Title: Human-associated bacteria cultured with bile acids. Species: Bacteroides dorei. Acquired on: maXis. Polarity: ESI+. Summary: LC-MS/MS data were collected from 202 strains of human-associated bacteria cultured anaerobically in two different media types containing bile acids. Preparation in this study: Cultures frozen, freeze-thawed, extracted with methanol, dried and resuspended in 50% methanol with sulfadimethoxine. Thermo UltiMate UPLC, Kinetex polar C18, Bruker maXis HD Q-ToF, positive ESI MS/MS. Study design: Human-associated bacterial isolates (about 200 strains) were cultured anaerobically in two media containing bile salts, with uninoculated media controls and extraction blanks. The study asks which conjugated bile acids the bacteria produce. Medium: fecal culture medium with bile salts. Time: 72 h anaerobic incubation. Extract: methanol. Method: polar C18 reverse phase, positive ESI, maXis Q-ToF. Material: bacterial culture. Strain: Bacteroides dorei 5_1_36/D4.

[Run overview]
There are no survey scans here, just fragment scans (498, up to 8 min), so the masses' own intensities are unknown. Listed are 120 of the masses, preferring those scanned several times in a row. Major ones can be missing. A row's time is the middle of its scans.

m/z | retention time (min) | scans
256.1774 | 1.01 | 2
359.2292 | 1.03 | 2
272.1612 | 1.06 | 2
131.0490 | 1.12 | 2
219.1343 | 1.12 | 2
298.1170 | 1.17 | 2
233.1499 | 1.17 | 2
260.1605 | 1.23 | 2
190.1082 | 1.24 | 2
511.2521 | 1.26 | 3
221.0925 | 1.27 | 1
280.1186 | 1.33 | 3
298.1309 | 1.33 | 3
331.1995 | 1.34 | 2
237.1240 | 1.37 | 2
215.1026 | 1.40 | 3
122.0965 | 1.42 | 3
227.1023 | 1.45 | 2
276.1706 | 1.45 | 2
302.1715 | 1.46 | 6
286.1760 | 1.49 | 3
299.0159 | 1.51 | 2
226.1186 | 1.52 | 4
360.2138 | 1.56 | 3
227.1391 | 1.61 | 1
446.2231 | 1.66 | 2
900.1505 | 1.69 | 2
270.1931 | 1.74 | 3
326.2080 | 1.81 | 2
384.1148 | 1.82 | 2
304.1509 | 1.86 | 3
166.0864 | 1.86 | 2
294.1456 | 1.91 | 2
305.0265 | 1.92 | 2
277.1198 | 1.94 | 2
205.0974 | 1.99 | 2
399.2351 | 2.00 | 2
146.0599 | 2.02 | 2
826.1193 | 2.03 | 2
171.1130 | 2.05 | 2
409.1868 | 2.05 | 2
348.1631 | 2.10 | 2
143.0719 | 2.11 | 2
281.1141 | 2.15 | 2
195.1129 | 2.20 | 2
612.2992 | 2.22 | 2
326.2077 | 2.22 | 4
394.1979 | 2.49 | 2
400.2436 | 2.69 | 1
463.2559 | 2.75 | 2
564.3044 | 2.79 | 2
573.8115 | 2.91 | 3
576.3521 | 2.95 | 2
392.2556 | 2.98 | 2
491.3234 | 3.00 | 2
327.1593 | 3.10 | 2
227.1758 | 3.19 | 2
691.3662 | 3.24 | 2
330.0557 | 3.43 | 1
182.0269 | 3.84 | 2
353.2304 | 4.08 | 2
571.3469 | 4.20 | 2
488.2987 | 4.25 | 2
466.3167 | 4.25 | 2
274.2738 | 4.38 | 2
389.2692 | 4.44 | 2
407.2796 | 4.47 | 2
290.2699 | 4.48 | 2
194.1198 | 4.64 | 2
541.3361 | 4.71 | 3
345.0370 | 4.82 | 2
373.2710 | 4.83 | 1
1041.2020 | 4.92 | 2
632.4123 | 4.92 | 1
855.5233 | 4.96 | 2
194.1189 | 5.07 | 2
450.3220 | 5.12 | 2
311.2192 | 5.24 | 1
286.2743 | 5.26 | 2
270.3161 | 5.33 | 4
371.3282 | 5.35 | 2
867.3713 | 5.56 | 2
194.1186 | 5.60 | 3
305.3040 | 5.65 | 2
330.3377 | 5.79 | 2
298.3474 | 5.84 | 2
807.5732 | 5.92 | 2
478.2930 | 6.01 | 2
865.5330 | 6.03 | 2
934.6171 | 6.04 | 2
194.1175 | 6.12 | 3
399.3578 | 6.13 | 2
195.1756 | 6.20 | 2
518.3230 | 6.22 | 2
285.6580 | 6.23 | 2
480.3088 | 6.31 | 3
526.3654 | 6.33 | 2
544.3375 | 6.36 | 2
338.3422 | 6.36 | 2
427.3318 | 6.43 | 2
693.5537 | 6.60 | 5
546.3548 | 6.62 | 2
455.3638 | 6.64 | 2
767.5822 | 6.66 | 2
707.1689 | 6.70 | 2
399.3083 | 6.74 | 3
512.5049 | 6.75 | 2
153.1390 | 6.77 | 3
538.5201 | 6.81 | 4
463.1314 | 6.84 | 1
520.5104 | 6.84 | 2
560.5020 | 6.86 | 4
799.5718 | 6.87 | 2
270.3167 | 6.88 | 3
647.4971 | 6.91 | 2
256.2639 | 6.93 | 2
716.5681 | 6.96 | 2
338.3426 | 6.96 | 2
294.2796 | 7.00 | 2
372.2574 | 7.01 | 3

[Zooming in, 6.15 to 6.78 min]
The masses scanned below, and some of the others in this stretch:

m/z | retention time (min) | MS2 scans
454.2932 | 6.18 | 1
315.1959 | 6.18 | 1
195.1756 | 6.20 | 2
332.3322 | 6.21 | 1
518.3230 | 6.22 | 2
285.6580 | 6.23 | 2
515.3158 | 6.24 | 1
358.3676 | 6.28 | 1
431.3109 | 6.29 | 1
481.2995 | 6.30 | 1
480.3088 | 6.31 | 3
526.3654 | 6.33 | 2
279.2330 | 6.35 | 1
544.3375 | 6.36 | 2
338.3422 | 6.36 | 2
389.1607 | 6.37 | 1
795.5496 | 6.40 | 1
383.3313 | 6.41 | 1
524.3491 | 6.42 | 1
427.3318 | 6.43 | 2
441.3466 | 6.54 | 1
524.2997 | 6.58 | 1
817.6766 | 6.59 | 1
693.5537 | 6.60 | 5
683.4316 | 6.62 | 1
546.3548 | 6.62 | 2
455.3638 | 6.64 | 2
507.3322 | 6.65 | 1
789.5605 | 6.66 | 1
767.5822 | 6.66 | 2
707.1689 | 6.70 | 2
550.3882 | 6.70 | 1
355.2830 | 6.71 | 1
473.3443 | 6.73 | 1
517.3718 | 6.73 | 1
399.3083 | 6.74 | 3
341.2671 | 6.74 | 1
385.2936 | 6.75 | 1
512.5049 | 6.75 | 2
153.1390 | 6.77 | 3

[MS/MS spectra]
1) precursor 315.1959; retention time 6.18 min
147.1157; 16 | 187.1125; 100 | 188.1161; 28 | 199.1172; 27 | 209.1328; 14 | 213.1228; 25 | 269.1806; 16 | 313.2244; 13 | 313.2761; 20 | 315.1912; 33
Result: Likely CC(C)c1ccc2c(c1)C(=O)CC1C(C)(C(=O)O)CCCC21C or a close isomer (C20H26O3, [M+H]+).

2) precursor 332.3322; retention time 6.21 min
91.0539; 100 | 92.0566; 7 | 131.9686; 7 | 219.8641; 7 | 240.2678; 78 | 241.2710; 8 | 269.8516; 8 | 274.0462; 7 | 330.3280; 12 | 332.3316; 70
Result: Likely Benzyl-dimethyl-tetradecylammonium, CCCCCCCCCCCCCC[N+](C)(C)Cc1ccccc1 or a close isomer (C23H42N, [M]+). This scan alone may not settle the call. (p = 0.83).
Candidates for C23H42N [M]+, with the chance of each: Benzyl-dimethyl-tetradecylammonium, CCCCCCCCCCCCCC[N+](C)(C)Cc1ccccc1, p=0.35 | benzyl-dodecyl-methyl-propylazanium, CCCCCCCCCCCC[N+](C)(CCC)Cc1ccccc1, p=0.03 | other, p=0.62
Assigned peaks: 91.0539 C7H7+ | 240.2678 C16H34N+ (C7H8 lost) | 332.3316 precursor

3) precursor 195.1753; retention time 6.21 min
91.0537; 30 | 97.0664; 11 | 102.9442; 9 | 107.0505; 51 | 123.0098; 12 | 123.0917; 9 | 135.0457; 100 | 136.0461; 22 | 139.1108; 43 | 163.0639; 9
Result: The ion is C13H23O+. This scan alone may not settle the call. Much of the strong signal is not assigned to this ion.

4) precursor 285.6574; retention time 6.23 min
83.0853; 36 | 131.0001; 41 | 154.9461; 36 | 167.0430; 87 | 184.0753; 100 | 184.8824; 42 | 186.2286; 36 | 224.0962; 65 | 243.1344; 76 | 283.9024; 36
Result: Low-mass fragments fit 83.0853 C6H11+.

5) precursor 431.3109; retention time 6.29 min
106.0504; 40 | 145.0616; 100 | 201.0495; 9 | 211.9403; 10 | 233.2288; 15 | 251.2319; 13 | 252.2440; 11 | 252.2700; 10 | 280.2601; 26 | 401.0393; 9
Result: Ion formula probably C22H43N2O6+. This scan alone may not settle the call. (p = 0.79).
Assigned peaks: 106.0504 C3H8NO3+ | 145.0616 C5H9N2O3+ | 201.0495 C7H9N2O5+

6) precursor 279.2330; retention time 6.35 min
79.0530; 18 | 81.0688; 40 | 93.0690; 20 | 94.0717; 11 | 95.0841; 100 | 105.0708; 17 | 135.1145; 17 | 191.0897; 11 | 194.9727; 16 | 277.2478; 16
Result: Ion formula probably C18H31O2+.

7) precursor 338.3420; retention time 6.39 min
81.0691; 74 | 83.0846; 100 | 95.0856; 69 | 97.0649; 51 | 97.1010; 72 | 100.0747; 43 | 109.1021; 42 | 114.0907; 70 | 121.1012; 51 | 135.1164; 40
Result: Likely formula C22H43NO ([M+H]+, ion C22H44NO+). (p = 0.96).
Assigned peaks: 81.0691 C6H9+ | 83.0846 C6H11+ | 95.0856 C7H11+ | 97.0649 C6H9O+ | 97.1010 C7H13+ | 100.0747 C5H10NO+ | 114.0907 C6H12NO+ | 121.1012 C9H13+ | 135.1164 C10H15+

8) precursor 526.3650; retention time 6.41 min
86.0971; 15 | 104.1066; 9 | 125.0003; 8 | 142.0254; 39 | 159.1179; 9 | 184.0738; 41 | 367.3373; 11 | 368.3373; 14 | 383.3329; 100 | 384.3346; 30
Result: Low-mass fragments fit 104.1066 C5H14NO+, 86.0971 C5H12N+.

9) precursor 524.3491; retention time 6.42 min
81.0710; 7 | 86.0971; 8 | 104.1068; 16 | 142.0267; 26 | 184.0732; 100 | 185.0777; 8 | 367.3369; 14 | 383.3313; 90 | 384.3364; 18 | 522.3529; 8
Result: Low-mass fragments fit 104.1068 C5H14NO+, 86.0971 C5H12N+. Often a marker: 104.1068 (choline); isomers are possible. Formula candidates: C31H46N3O4+, score 0.18.

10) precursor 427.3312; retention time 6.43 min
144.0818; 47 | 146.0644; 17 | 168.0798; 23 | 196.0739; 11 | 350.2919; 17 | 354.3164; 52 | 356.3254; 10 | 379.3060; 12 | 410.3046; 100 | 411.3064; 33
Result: Ion formula probably C27H43N2O2+. (p = 0.66).
Assigned peaks: 168.0798 C12H10N+ | 350.2919 C21H38N2O2+• | 354.3164 C25H40N+ (C2H3NO2 lost) | 410.3046 C27H40NO2+ (NH3 lost)

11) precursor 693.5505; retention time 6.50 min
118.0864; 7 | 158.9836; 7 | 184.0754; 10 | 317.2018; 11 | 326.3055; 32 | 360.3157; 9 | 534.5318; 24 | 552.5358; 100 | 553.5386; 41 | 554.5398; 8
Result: Ion formula probably C37H78N2O7P+. (p = 0.87). Likely class: Organic phosphoric acids and derivatives. This scan alone may not settle the call.
Assigned peaks: 118.0864 C5H12NO2+ | 158.9836 C5H4O4P+ | 184.0754 C12H10NO+ | 326.3055 C20H40NO2+ | 552.5358 C35H70NO3+

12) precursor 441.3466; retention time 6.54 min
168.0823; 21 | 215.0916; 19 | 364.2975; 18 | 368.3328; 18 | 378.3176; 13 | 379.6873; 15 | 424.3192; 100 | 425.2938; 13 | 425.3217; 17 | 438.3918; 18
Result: Ion formula probably C28H45N2O2+. This scan alone may not settle the call.

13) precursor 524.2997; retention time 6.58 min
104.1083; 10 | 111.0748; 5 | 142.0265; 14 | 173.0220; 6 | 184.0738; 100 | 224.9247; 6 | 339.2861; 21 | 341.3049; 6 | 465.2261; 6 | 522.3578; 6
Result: A weak lead: LPS 18:1, C24H46NO9P, [M+H]+. (p = 0.58).
Assigned peaks: 142.0265 C2H9NO4P+ | 184.0738 C5H15NO4P+ | 341.3049 C21H41O3+ | 465.2261 C21H38O9P+ (C3H9N lost)

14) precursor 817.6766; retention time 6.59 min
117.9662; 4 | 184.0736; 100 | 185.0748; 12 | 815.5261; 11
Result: Ion formula probably C46H94N2O7P+. This scan alone may not settle the call. (p = 0.72).
Assigned peaks: 184.0736 C5H15NO4P+

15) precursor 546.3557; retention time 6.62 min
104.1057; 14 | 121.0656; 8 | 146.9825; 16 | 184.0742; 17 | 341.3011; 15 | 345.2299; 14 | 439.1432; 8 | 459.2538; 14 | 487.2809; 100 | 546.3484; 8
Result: Ion formula probably C26H54NNaO7P+. (p = 0.84). Likely class: Glycerophospholipids.
Assigned peaks: 121.0656 C8H9O+ | 146.9825 C2H5NaO4P+ | 487.2809 C23H45NaO7P+ (C3H9N lost) | 546.3484 precursor

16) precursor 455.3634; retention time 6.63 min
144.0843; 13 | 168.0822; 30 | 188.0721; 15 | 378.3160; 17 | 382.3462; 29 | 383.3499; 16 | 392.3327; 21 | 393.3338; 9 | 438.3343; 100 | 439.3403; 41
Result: Ion formula probably C29H47N2O2+. This scan alone may not settle the call. (p = 0.78).
Assigned peaks: 378.3160 C27H40N+ (C2H7NO2 lost) | 382.3462 C27H44N+ (C2H3NO2 lost) | 392.3327 C28H42N+ (CH5NO2 lost) | 438.3343 C29H44NO2+ (NH3 lost)

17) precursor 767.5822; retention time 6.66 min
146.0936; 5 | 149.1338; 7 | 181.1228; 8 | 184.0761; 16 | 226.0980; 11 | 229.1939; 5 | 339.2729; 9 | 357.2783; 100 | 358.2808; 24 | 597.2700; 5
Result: Likely formula C48H78O7 ([M+H]+, ion C48H79O7+). (p = 0.79).
Assigned peaks: 181.1228 C11H17O2+ | 226.0980 C15H14O2+• | 229.1939 C17H25+ | 357.2783 C24H37O2+

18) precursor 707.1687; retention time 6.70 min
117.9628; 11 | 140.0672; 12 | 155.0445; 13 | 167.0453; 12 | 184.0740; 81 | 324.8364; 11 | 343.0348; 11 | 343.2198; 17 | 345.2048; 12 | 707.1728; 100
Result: Low-mass fragments fit 155.0445 C6H7N2O3+.

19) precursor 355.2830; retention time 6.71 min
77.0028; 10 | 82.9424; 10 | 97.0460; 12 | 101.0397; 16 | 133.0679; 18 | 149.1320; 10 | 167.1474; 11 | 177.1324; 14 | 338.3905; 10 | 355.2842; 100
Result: Ion formula probably C21H39O4+. This scan alone may not settle the call.

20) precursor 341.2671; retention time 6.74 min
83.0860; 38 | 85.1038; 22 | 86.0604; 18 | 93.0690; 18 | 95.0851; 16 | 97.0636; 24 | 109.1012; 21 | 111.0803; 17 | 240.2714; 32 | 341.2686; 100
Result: Low-mass fragments fit 111.0803 C7H11O+, 109.1012 C8H13+, 95.0851 C7H11+, 86.0604 C4H8NO+, 83.0860 C6H11+.

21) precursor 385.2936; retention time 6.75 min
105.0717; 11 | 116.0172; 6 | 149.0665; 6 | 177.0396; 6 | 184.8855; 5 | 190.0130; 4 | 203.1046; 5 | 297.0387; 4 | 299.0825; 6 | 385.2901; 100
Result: Reads as siloxane background ion. This scan alone may not settle the call. (p = 0.93)

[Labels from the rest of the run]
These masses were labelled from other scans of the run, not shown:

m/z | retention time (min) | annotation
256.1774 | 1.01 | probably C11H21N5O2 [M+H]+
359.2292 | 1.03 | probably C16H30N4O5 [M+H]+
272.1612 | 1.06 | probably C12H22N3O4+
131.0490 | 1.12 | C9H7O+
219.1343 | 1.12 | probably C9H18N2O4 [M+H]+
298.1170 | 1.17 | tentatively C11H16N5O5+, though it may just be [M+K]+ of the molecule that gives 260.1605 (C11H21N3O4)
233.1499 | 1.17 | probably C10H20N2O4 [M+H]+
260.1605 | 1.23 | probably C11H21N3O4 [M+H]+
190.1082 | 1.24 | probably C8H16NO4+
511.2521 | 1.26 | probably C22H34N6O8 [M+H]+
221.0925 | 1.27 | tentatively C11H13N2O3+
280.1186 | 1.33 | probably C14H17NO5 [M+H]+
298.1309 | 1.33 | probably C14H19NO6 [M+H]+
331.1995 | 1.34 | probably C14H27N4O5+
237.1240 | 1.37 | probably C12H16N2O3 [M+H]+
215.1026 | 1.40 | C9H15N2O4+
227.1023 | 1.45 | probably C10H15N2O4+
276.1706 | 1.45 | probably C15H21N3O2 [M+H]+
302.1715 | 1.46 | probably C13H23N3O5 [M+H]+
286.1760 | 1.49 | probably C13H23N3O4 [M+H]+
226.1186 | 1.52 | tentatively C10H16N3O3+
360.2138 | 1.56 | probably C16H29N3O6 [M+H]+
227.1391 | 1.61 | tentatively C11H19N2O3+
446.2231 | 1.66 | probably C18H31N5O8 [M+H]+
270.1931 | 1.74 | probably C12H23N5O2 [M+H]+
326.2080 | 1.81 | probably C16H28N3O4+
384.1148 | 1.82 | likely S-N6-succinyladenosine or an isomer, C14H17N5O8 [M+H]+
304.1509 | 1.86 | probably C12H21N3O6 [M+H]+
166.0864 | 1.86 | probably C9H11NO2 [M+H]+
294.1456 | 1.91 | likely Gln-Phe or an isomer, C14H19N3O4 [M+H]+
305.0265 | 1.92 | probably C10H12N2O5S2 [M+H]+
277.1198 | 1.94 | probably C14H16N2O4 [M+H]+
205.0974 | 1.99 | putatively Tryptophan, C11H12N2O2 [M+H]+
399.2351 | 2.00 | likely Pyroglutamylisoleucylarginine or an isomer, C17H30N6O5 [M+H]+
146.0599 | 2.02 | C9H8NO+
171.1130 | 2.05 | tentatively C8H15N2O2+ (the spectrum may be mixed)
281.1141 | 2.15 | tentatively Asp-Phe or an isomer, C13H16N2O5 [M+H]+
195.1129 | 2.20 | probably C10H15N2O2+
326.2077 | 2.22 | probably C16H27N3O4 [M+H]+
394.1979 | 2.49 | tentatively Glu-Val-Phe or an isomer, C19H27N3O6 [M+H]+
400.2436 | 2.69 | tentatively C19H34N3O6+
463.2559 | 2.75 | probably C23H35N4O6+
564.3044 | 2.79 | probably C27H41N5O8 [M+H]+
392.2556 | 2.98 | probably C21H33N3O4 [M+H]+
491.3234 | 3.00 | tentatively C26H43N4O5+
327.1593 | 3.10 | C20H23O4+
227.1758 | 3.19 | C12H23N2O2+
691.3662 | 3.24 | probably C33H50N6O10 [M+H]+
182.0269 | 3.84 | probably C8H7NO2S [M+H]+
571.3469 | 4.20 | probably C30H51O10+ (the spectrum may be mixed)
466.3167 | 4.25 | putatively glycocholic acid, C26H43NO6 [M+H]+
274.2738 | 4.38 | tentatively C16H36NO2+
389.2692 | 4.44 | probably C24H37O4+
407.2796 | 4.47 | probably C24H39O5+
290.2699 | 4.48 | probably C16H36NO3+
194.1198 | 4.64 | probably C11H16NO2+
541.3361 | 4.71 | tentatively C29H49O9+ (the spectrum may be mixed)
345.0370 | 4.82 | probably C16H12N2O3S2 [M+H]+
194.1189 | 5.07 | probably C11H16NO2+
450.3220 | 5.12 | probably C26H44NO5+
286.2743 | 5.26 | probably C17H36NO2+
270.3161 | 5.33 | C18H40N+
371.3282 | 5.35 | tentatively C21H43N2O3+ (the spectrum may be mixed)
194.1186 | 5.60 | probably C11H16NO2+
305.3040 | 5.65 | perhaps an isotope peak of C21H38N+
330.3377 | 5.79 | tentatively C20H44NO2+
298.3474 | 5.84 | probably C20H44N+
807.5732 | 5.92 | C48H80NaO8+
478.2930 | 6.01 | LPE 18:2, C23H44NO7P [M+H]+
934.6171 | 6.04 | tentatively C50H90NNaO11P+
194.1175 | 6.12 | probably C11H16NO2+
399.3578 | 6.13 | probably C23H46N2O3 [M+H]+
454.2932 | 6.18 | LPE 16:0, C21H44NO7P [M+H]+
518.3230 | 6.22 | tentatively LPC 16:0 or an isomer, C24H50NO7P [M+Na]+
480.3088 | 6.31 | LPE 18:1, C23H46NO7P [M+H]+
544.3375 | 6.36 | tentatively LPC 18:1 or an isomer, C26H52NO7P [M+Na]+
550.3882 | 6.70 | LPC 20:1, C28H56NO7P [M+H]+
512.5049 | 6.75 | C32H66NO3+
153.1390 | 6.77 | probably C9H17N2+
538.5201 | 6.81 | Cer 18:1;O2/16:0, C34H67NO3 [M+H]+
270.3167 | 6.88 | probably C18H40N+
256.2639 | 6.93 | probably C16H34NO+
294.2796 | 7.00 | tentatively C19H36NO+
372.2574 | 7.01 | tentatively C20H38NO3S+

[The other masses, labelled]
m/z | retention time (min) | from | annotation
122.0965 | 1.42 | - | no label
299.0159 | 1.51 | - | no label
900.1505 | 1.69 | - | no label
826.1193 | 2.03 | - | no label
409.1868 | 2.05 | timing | probably [2M+H]+ of the molecule that gives 205.0974 (putatively Tryptophan)
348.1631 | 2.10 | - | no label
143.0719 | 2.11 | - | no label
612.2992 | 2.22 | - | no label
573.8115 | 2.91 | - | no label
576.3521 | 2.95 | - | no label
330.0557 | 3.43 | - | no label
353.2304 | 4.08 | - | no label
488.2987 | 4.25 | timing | probably [M+Na]+ of the molecule that gives 466.3167 (putatively glycocholic acid)
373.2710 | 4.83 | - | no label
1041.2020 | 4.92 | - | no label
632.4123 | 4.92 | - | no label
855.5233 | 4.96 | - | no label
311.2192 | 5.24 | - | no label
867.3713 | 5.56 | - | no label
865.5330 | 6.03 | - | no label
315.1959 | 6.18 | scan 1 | likely CC(C)c1ccc2c(c1)C(=O)CC1C(C)(C(=O)O)CCCC21C or an isomer, C20H26O3 [M+H]+
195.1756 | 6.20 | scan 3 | probably C13H23O+ (the spectrum may be mixed)
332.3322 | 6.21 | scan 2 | likely Benzyl-dimethyl-tetradecylammonium or an isomer, C23H42N [M]+, usually a lab contaminant
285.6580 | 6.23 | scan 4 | no label
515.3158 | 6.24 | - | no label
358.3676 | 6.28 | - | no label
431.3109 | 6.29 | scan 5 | tentatively C22H43N2O6+
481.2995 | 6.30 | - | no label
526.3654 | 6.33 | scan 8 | no label
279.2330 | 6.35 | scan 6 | tentatively C18H31O2+
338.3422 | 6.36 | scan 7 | probably C22H43NO [M+H]+
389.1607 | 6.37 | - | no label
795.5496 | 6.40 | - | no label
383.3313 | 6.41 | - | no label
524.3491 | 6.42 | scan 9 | no label
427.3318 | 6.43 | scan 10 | tentatively C27H43N2O2+
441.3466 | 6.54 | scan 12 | tentatively C28H45N2O2+
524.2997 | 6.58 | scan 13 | tentatively LPS 18:1, C24H46NO9P [M+H]+
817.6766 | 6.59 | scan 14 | tentatively C46H94N2O7P+
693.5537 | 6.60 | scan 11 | tentatively C37H78N2O7P+
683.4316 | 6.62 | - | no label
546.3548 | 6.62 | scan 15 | tentatively C26H54NNaO7P+
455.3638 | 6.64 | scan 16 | tentatively C29H47N2O2+
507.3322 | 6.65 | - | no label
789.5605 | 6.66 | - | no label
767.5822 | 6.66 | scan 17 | probably C48H78O7 [M+H]+
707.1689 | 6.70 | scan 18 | no label
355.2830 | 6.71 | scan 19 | tentatively C21H39O4+
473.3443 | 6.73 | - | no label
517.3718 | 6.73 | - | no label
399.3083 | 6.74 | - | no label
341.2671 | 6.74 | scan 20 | no label
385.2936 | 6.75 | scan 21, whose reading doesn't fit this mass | no label
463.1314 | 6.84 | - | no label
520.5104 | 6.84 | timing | probably [M+H-H2O]+ of the molecule that gives 538.5201 (Cer 18:1;O2/16:0)
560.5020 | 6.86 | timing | probably [M+Na]+ of the molecule that gives 538.5201 (Cer 18:1;O2/16:0)
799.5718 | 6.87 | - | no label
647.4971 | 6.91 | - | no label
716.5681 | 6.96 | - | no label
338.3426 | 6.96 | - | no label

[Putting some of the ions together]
- At 1.99 min, 2 masses probably come from one molecule, putatively Tryptophan (C11H12N2O2): 205.0974 [M+H]+ and 409.1868 [2M+H]+.
- At 4.25 min, 2 masses probably come from one molecule, putatively glycocholic acid (C26H43NO6): 466.3167 [M+H]+ and 488.2987 [M+Na]+.
- At 6.81 min, 3 masses probably come from one molecule, Cer 18:1;O2/16:0 (C34H67NO3): 538.5201 [M+H]+, 560.5020 [M+Na]+ and 520.5104 [M+H-H2O]+.